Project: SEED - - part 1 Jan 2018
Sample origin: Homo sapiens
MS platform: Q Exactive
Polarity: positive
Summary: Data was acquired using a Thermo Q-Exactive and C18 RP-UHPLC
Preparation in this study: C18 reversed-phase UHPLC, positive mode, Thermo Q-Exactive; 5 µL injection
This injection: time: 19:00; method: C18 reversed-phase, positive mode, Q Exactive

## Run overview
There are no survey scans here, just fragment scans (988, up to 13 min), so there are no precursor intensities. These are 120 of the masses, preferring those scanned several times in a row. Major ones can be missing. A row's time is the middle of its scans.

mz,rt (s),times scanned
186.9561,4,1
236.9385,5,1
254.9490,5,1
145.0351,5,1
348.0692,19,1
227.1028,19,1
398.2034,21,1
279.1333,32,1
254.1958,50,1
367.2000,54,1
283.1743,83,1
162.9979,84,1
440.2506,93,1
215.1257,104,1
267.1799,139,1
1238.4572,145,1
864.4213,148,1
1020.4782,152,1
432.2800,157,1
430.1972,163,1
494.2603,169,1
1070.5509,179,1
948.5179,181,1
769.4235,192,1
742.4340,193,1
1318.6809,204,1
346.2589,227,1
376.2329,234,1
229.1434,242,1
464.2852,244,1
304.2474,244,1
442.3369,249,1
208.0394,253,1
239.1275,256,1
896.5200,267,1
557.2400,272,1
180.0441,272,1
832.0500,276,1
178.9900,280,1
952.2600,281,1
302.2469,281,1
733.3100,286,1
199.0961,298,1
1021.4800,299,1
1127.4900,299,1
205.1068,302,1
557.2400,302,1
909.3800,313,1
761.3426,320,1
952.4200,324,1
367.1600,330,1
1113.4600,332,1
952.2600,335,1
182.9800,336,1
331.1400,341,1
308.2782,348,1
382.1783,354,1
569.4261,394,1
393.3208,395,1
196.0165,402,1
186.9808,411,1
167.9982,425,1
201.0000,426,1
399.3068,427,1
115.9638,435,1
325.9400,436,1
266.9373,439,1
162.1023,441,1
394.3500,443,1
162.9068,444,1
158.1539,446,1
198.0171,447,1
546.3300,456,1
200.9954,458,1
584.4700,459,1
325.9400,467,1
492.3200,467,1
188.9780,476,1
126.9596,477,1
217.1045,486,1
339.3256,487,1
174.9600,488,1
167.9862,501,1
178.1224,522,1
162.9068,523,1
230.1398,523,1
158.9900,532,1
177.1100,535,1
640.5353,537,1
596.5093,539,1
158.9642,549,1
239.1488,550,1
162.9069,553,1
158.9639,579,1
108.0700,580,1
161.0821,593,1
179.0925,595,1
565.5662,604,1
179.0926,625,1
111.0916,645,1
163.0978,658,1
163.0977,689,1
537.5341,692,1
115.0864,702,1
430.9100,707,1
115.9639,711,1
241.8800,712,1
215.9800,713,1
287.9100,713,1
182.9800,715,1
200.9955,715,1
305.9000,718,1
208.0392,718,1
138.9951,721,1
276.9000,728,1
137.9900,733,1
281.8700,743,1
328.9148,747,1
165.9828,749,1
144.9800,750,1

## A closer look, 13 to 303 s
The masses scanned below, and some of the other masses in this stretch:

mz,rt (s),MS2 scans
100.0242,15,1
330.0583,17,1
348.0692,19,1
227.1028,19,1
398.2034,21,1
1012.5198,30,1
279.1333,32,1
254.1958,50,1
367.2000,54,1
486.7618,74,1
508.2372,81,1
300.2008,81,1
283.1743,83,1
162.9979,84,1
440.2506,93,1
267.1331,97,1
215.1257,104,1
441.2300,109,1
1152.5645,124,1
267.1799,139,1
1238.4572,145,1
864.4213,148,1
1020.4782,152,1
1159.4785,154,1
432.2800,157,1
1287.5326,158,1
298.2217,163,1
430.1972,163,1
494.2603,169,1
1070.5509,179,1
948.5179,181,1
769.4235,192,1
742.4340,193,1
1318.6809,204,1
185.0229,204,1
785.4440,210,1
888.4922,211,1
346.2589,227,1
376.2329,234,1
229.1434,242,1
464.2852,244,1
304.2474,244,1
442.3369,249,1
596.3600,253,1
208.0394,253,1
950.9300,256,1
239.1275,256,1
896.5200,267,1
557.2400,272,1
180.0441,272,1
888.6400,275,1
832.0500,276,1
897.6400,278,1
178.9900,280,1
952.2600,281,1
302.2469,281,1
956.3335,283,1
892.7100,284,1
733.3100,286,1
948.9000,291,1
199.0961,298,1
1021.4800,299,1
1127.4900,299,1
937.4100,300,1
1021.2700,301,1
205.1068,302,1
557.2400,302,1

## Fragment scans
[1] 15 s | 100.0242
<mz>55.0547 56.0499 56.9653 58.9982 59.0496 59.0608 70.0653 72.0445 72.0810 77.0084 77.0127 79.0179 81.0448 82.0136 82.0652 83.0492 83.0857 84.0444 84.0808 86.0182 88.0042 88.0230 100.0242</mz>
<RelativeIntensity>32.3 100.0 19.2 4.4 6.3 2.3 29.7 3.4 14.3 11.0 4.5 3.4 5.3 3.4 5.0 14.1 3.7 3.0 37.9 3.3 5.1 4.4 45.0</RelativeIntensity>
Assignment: No confident formula. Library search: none.

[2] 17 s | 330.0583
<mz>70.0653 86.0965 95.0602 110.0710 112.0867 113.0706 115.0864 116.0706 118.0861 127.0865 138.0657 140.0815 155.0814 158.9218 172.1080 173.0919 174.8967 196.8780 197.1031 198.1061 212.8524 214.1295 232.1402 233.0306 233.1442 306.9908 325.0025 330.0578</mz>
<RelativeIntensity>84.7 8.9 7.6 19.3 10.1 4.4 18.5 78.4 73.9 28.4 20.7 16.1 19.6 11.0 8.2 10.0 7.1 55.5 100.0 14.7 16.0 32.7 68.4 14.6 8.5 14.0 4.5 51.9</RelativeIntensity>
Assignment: Ion formula probably C11H17KNO8+. Another ion of the same compound would help confirm this.

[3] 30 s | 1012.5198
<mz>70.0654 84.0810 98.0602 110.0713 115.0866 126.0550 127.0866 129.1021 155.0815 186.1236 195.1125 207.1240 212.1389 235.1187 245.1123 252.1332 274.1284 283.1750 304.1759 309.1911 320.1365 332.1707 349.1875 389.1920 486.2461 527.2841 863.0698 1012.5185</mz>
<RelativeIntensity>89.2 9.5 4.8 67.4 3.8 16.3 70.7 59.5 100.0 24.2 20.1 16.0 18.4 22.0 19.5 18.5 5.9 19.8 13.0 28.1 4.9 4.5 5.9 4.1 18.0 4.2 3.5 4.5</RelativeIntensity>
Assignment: C46H70N13O13+; most likely C46H69N13O13 as [M+H]+. No structure assigned.
Peak assignments: 70.0654 C4H8N+; 84.0810 C5H10N+; 98.0602 C5H8NO+; 110.0713 C5H8N3+; 126.0550 C6H8NO2+; 127.0866 C6H11N2O+; 129.1021 C6H13N2O+; 155.0815 C7H11N2O2+; 186.1236 C8H16N3O2+; 195.1125 C10H15N2O2+; 207.1240 C10H15N4O+; 212.1389 C10H18N3O2+; 245.1123 C10H17N2O5+; 252.1332 C12H18N3O3+; 1012.5185 precursor

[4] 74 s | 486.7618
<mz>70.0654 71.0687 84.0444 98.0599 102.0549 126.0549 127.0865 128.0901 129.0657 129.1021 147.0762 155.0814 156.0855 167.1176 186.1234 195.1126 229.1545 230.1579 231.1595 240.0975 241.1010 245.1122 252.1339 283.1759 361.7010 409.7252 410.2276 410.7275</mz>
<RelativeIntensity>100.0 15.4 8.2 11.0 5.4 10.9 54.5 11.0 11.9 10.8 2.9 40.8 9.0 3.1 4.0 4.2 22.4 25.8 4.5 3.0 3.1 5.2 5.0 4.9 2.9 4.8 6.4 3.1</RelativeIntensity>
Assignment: By mass alone: 129.0657 C5H9N2O2+, 127.0865 C6H11N2O+, 126.0549 C6H8NO2+, 102.0549 C4H8NO2+, 84.0444 C4H6NO+, 70.0654 C4H8N+. No confident formula. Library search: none.

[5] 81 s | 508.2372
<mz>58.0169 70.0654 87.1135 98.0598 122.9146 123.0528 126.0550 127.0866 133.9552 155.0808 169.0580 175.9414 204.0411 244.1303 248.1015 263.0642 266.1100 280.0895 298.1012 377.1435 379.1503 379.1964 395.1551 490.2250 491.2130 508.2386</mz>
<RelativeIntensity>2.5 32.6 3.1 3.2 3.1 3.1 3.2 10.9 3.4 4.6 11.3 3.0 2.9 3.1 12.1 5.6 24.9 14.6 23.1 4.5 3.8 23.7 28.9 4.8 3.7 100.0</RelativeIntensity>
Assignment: C21H35N5NaO8+; most likely C21H35N5O8 as [M+Na]+. No structure assigned. Another ion of the same compound would help confirm this.
Peak assignments: 70.0654 C4H8N+; 98.0598 C5H8NO+; 123.0528 C4H8N2NaO+; 126.0550 C6H8NO2+; 127.0866 C6H11N2O+; 155.0808 C7H11N2O2+; 169.0580 C5H10N2NaO3+; 263.0642 C10H12N2NaO5+; 298.1012 C10H17N3NaO6+; 377.1435 C15H22N4NaO6+ loss of C6H13NO2; 379.1503 C18H23N2O7+; 490.2250 C21H33N5NaO7+ loss of H2O; 491.2130 C21H32N4NaO8+ loss of NH3; 508.2386 precursor

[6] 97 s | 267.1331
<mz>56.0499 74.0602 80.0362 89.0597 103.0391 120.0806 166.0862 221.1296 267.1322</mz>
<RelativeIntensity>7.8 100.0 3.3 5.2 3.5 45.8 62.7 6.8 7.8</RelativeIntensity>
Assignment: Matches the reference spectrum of H-Thr-Phe-OH. Formula C13H18N2O4, ion [M+H]+, structure CC(O)C(N)C(=O)NC(Cc1ccccc1)C(=O)O. Class: Carboxylic acids and derivatives.
Peak assignments: 56.0499 C3H6N+; 74.0602 C3H8NO+ loss of C10H11NO3; 120.0806 C8H10N+ phenylalanine immonium; 166.0862 C9H12NO2+ loss of C4H7NO2; 267.1322 precursor

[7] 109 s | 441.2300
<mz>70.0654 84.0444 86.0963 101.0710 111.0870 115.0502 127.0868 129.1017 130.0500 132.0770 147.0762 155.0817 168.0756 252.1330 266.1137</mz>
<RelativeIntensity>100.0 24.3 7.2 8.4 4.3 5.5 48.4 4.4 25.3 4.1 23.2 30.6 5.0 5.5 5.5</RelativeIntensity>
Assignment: By mass alone: 155.0817 C7H11N2O2+, 147.0762 C5H11N2O3+, 130.0500 C5H8NO3+, 127.0868 C6H11N2O+, 115.0502 C4H7N2O2+, 101.0710 C4H9N2O+, 86.0963 C5H12N+, 84.0444 C4H6NO+, 70.0654 C4H8N+. No confident formula. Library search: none.

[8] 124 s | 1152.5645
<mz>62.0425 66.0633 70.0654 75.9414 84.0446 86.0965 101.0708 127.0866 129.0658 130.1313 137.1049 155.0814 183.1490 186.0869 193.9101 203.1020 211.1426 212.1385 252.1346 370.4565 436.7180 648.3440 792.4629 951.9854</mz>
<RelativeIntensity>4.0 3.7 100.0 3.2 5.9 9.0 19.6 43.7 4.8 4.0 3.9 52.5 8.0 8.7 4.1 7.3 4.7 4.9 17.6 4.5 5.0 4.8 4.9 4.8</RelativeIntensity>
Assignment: By mass alone: 155.0814 C7H11N2O2+, 127.0866 C6H11N2O+, 101.0708 C4H9N2O+, 86.0965 C5H12N+, 84.0446 C4H6NO+, 70.0654 C4H8N+. No confident formula. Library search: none.

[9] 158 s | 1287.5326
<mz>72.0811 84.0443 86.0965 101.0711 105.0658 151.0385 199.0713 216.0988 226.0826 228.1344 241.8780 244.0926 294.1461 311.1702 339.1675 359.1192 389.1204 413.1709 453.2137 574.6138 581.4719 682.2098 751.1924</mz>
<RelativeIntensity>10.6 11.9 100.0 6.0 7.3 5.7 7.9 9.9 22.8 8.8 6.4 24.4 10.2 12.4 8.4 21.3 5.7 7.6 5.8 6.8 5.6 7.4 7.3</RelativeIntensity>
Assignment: By mass alone: 105.0658 C3H9N2O2+, 101.0711 C4H9N2O+, 86.0965 C5H12N+, 84.0443 C4H6NO+, 72.0811 C4H10N+. No confident formula. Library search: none.

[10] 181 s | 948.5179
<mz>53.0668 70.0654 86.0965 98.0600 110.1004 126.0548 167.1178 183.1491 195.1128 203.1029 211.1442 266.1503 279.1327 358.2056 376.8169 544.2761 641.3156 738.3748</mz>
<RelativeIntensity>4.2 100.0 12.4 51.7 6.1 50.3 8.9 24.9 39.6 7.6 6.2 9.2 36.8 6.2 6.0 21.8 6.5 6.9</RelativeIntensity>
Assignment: By mass alone: 126.0548 C6H8NO2+, 98.0600 C5H8NO+, 86.0965 C5H12N+, 70.0654 C4H8N+. No confident formula. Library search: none.

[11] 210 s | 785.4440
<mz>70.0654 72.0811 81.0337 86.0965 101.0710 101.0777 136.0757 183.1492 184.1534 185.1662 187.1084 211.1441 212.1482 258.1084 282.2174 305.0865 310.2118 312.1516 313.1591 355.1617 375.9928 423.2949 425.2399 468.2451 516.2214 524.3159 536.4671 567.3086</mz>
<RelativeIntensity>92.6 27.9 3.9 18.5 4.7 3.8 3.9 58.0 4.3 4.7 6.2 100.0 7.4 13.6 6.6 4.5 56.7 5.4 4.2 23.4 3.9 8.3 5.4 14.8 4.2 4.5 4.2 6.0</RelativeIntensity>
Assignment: Ion formula probably C40H61N6O10+.
Peak assignments: 70.0654 C4H8N+; 72.0811 C4H10N+; 86.0965 C5H12N+; 101.0710 C4H9N2O+; 183.1492 C10H19N2O+; 187.1084 C8H15N2O3+; 211.1441 C11H19N2O2+; 258.1084 C10H16N3O5+; 282.2174 C15H28N3O2+; 310.2118 C16H28N3O3+; 312.1516 C9H22N5O7+; 355.1617 C15H23N4O6+; 468.2451 C21H34N5O7+; 516.2214 C27H34NO9+; 524.3159 C23H46N3O10+; 536.4671 C34H58N5+

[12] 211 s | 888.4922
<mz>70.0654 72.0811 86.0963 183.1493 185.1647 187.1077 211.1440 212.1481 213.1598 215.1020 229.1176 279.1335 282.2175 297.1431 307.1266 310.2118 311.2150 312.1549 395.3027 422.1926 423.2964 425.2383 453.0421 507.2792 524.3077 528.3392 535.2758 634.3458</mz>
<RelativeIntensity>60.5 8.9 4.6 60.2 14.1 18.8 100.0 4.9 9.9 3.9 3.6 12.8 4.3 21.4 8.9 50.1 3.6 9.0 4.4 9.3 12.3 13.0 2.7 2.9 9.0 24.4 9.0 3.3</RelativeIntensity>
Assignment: Ion formula probably C41H66N11O11+.
Peak assignments: 70.0654 C4H8N+; 72.0811 C4H10N+; 86.0963 C5H12N+; 183.1493 C10H19N2O+; 185.1647 C10H21N2O+; 187.1077 C8H15N2O3+; 211.1440 C11H19N2O2+; 213.1598 C11H21N2O2+; 279.1335 C14H19N2O4+; 282.2175 C15H28N3O2+; 307.1266 C11H15N8O3+; 310.2118 C16H28N3O3+; 312.1549 C14H22N3O5+; 395.3027 C21H39N4O3+

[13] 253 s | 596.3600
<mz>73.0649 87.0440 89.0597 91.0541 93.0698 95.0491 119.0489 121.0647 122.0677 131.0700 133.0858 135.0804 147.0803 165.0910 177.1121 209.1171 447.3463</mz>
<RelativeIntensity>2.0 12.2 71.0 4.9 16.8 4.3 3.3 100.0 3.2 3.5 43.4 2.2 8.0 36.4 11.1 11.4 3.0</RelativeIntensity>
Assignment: [M+NH4]+ of C28H50O12, probably OCCOCCOCCOCCOCCOCCOCCOCCOCCOCCOCCOc1ccccc1. Class: Phenol ethers.
Peak assignments: 87.0440 C4H7O2+; 89.0597 C4H9O2+; 91.0541 C7H7+; 93.0698 C7H9+; 95.0491 C6H7O+; 121.0647 C8H9O+; 133.0858 C6H13O3+; 147.0803 C10H11O+; 165.0910 C10H13O2+; 177.1121 C8H17O4+; 209.1171 C12H17O3+
Candidates for C28H50O12 [M+NH4]+, with the chance of each: 77% OCCOCCOCCOCCOCCOCCOCCOCCOCCOCCOCCOc1ccccc1; 23% not listed

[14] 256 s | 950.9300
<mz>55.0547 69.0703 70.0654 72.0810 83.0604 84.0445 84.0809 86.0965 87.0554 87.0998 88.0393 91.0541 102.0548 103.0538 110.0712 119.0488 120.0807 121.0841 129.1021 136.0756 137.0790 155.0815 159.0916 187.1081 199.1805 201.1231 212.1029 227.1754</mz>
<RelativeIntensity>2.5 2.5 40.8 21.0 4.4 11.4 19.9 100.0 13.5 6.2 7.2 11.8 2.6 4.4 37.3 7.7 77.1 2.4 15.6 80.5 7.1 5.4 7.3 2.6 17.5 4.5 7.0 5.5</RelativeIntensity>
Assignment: By mass alone: 159.0916 C10H11N2+, 155.0815 C7H11N2O2+, 136.0756 C8H10NO+, 129.1021 C6H13N2O+, 120.0807 C8H10N+, 110.0712 C5H8N3+, 91.0541 C7H7+, 88.0393 C3H6NO2+, 87.0554 C3H7N2O+, 86.0965 C5H12N+, 84.0809 C5H10N+, 84.0445 C4H6NO+, 72.0810 C4H10N+, 70.0654 C4H8N+. No confident formula. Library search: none.

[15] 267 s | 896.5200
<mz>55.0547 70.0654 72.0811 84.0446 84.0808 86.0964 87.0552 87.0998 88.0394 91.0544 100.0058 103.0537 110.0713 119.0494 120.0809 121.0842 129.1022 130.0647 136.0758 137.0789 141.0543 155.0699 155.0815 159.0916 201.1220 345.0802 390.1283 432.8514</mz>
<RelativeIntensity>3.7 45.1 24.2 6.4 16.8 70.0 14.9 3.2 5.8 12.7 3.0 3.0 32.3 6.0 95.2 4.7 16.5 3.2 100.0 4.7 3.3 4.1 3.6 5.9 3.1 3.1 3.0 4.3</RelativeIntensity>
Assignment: By mass alone: 159.0916 C10H11N2+, 136.0758 C8H10NO+, 129.1022 C6H13N2O+, 120.0809 C8H10N+, 110.0713 C5H8N3+, 91.0544 C7H7+, 88.0394 C3H6NO2+, 87.0552 C3H7N2O+, 86.0964 C5H12N+, 84.0808 C5H10N+, 84.0446 C4H6NO+, 72.0811 C4H10N+, 70.0654 C4H8N+. No confident formula. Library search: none.

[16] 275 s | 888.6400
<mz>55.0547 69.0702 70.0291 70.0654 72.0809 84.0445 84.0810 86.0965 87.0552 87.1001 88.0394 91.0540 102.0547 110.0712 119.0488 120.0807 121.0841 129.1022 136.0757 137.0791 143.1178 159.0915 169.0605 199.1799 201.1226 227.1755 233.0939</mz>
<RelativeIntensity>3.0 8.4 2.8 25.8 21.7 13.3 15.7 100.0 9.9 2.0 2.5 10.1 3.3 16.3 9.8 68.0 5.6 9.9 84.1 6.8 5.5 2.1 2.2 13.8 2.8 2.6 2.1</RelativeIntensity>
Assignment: By mass alone: 136.0757 C8H10NO+, 129.1022 C6H13N2O+, 120.0807 C8H10N+, 110.0712 C5H8N3+, 91.0540 C7H7+, 87.0552 C3H7N2O+, 86.0965 C5H12N+, 84.0810 C5H10N+, 84.0445 C4H6NO+, 72.0809 C4H10N+, 70.0654 C4H8N+, 69.0702 C5H9+. No confident formula. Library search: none.

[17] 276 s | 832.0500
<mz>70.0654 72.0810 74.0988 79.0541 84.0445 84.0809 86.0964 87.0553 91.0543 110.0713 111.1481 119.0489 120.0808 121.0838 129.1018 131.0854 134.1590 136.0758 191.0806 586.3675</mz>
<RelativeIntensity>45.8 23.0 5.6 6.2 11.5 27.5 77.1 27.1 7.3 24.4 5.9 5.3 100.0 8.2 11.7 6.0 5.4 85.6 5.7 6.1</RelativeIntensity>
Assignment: By mass alone: 136.0758 C8H10NO+, 131.0854 C10H11+, 120.0808 C8H10N+, 110.0713 C5H8N3+, 91.0543 C7H7+, 87.0553 C3H7N2O+, 86.0964 C5H12N+, 84.0809 C5H10N+, 84.0445 C4H6NO+, 79.0541 C6H7+, 72.0810 C4H10N+, 70.0654 C4H8N+. No confident formula. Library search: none.

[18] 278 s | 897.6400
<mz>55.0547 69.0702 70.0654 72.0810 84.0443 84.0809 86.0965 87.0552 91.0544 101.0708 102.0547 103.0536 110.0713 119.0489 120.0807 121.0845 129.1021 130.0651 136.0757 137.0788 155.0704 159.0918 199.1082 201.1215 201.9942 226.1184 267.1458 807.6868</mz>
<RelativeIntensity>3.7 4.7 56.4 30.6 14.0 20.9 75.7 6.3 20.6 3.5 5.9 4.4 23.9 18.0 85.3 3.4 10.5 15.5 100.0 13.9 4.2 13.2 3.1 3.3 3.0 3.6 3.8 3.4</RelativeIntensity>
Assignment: By mass alone: 159.0918 C10H11N2+, 136.0757 C8H10NO+, 130.0651 C9H8N+, 120.0807 C8H10N+, 110.0713 C5H8N3+, 102.0547 C4H8NO2+, 91.0544 C7H7+, 87.0552 C3H7N2O+, 86.0965 C5H12N+, 84.0809 C5H10N+, 84.0443 C4H6NO+, 72.0810 C4H10N+, 70.0654 C4H8N+. No confident formula. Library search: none.

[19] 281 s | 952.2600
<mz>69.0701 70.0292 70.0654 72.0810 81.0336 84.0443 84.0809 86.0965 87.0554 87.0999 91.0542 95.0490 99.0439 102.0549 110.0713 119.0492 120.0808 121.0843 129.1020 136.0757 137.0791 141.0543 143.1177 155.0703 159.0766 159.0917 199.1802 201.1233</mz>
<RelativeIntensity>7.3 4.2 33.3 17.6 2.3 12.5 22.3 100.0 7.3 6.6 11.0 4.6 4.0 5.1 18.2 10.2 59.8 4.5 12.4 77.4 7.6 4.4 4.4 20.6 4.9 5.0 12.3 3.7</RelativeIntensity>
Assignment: By mass alone: 159.0917 C10H11N2+, 155.0703 C8H11O3+, 136.0757 C8H10NO+, 120.0808 C8H10N+, 102.0549 C4H8NO2+, 91.0542 C7H7+, 87.0554 C3H7N2O+, 86.0965 C5H12N+, 84.0809 C5H10N+, 84.0443 C4H6NO+, 72.0810 C4H10N+, 70.0654 C4H8N+, 69.0701 C5H9+. No confident formula. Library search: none.

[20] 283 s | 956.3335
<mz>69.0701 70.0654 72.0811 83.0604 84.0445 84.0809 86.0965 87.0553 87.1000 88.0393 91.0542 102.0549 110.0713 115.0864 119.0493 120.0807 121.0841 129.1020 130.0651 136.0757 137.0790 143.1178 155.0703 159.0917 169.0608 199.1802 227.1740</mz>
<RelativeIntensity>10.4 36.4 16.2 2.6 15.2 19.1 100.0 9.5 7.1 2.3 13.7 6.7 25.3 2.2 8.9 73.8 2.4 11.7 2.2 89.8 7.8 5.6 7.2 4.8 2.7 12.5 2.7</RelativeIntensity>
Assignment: By mass alone: 155.0703 C8H11O3+, 143.1178 C7H15N2O+, 136.0757 C8H10NO+, 120.0807 C8H10N+, 110.0713 C5H8N3+, 102.0549 C4H8NO2+, 91.0542 C7H7+, 87.0553 C3H7N2O+, 86.0965 C5H12N+, 84.0809 C5H10N+, 84.0445 C4H6NO+, 72.0811 C4H10N+, 70.0654 C4H8N+, 69.0701 C5H9+. No confident formula. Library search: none.

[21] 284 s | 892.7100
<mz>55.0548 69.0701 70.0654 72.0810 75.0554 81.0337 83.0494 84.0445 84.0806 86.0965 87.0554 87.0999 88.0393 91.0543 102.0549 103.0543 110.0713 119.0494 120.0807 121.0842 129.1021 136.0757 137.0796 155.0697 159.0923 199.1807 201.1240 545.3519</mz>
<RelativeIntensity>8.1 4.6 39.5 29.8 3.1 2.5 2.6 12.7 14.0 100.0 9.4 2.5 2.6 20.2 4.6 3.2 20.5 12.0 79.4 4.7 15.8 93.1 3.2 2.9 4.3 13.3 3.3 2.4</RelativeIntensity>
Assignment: By mass alone: 136.0757 C8H10NO+, 129.1021 C6H13N2O+, 120.0807 C8H10N+, 91.0543 C7H7+, 87.0554 C3H7N2O+, 86.0965 C5H12N+, 84.0806 C5H10N+, 84.0445 C4H6NO+, 72.0810 C4H10N+, 70.0654 C4H8N+, 55.0548 C4H7+. No confident formula. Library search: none.

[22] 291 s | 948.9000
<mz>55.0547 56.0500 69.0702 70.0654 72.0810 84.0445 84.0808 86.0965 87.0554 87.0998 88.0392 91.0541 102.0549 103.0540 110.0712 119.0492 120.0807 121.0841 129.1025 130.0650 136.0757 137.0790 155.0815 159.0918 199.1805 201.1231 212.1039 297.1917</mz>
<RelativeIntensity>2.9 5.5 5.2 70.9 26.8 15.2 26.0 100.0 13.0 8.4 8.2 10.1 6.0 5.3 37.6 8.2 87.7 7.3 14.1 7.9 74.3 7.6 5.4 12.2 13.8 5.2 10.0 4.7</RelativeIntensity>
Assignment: By mass alone: 159.0918 C10H11N2+, 155.0815 C7H11N2O2+, 136.0757 C8H10NO+, 130.0650 C9H8N+, 129.1025 C6H13N2O+, 120.0807 C8H10N+, 110.0712 C5H8N3+, 103.0540 C8H7+, 102.0549 C4H8NO2+, 91.0541 C7H7+, 88.0392 C3H6NO2+, 87.0554 C3H7N2O+, 86.0965 C5H12N+, 84.0808 C5H10N+, 84.0445 C4H6NO+, 72.0810 C4H10N+, 70.0654 C4H8N+, 69.0702 C5H9+, 56.0500 C3H6N+. No confident formula. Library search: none.

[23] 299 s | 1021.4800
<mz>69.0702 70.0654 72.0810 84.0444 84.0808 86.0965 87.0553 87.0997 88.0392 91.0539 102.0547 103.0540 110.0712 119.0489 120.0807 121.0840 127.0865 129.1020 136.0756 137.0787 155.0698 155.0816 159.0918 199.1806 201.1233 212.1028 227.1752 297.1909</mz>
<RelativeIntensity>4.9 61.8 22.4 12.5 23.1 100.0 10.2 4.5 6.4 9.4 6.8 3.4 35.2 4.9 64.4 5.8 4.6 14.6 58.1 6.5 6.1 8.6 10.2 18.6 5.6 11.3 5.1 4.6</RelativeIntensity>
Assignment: By mass alone: 159.0918 C10H11N2+, 155.0816 C7H11N2O2+, 136.0756 C8H10NO+, 120.0807 C8H10N+, 110.0712 C5H8N3+, 102.0547 C4H8NO2+, 91.0539 C7H7+, 88.0392 C3H6NO2+, 87.0553 C3H7N2O+, 86.0965 C5H12N+, 84.0808 C5H10N+, 84.0444 C4H6NO+, 72.0810 C4H10N+, 70.0654 C4H8N+. No confident formula. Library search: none.

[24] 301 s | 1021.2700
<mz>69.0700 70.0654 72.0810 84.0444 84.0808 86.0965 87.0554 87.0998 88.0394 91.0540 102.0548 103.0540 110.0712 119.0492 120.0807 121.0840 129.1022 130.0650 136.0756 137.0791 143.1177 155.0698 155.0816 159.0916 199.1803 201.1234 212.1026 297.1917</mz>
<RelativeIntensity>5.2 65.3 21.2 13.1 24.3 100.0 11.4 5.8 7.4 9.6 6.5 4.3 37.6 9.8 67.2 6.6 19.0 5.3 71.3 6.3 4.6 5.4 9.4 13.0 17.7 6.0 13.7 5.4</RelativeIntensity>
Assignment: By mass alone: 159.0916 C10H11N2+, 155.0816 C7H11N2O2+, 136.0756 C8H10NO+, 130.0650 C9H8N+, 129.1022 C6H13N2O+, 120.0807 C8H10N+, 110.0712 C5H8N3+, 102.0548 C4H8NO2+, 91.0540 C7H7+, 88.0394 C3H6NO2+, 87.0554 C3H7N2O+, 86.0965 C5H12N+, 84.0808 C5H10N+, 84.0444 C4H6NO+, 72.0810 C4H10N+, 70.0654 C4H8N+, 69.0700 C5H9+. No confident formula. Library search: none.

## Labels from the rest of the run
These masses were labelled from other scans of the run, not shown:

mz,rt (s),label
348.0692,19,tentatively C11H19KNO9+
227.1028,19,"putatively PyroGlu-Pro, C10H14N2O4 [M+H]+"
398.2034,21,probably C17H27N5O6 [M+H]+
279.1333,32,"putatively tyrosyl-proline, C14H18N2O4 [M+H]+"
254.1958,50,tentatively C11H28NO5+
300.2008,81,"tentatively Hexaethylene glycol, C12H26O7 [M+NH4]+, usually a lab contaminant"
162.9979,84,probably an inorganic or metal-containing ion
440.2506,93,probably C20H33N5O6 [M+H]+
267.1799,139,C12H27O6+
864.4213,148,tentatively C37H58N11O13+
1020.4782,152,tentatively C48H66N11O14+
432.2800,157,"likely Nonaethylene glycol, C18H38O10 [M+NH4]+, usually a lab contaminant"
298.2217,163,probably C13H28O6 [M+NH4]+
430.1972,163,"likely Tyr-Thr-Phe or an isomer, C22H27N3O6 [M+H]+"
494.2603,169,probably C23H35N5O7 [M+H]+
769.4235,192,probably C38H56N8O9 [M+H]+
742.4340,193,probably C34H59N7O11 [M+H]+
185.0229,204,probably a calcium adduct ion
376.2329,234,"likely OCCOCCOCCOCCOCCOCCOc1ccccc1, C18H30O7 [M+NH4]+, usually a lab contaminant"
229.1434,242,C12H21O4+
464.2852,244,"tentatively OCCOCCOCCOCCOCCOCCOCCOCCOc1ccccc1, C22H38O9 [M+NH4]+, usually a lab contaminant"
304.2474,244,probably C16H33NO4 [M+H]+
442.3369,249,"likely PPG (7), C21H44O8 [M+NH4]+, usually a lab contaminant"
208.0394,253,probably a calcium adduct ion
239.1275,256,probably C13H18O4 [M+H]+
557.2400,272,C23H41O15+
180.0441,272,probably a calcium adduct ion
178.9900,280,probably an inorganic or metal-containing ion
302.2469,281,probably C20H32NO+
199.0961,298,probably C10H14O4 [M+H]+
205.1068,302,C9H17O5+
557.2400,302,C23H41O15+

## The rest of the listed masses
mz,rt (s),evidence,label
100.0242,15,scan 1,unlabelled
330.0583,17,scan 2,tentatively C11H17KNO8+
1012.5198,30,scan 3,probably C46H69N13O13 [M+H]+
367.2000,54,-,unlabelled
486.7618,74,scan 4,unlabelled
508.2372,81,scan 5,probably C21H35N5O8 [M+Na]+
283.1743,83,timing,"probably [M+H]+ of the molecule that gives 300.2008 (tentatively Hexaethylene glycol), usually a lab contaminant"
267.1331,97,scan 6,"putatively H-Thr-Phe-OH, C13H18N2O4 [M+H]+"
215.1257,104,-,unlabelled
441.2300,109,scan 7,unlabelled
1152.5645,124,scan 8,unlabelled
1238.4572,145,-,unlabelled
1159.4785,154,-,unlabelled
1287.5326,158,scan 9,unlabelled
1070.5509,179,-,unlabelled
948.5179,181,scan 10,unlabelled
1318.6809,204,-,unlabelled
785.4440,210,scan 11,tentatively C40H61N6O10+
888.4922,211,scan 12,tentatively C41H66N11O11+
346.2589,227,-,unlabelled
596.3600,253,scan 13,"likely OCCOCCOCCOCCOCCOCCOCCOCCOCCOCCOCCOc1ccccc1, C28H50O12 [M+NH4]+, usually a lab contaminant"
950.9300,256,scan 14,unlabelled
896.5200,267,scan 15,unlabelled
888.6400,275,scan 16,unlabelled
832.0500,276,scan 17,unlabelled
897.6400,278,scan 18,unlabelled
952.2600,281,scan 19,unlabelled
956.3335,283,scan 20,unlabelled
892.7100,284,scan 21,unlabelled
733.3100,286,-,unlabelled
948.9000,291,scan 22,unlabelled
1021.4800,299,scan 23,unlabelled
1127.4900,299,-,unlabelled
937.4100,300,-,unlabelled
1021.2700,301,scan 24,unlabelled

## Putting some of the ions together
- At 81 s, 2 masses probably come from one molecule, tentatively Hexaethylene glycol (C12H26O7), usually a lab contaminant: 300.2008 [M+NH4]+ and 283.1743 [M+H]+.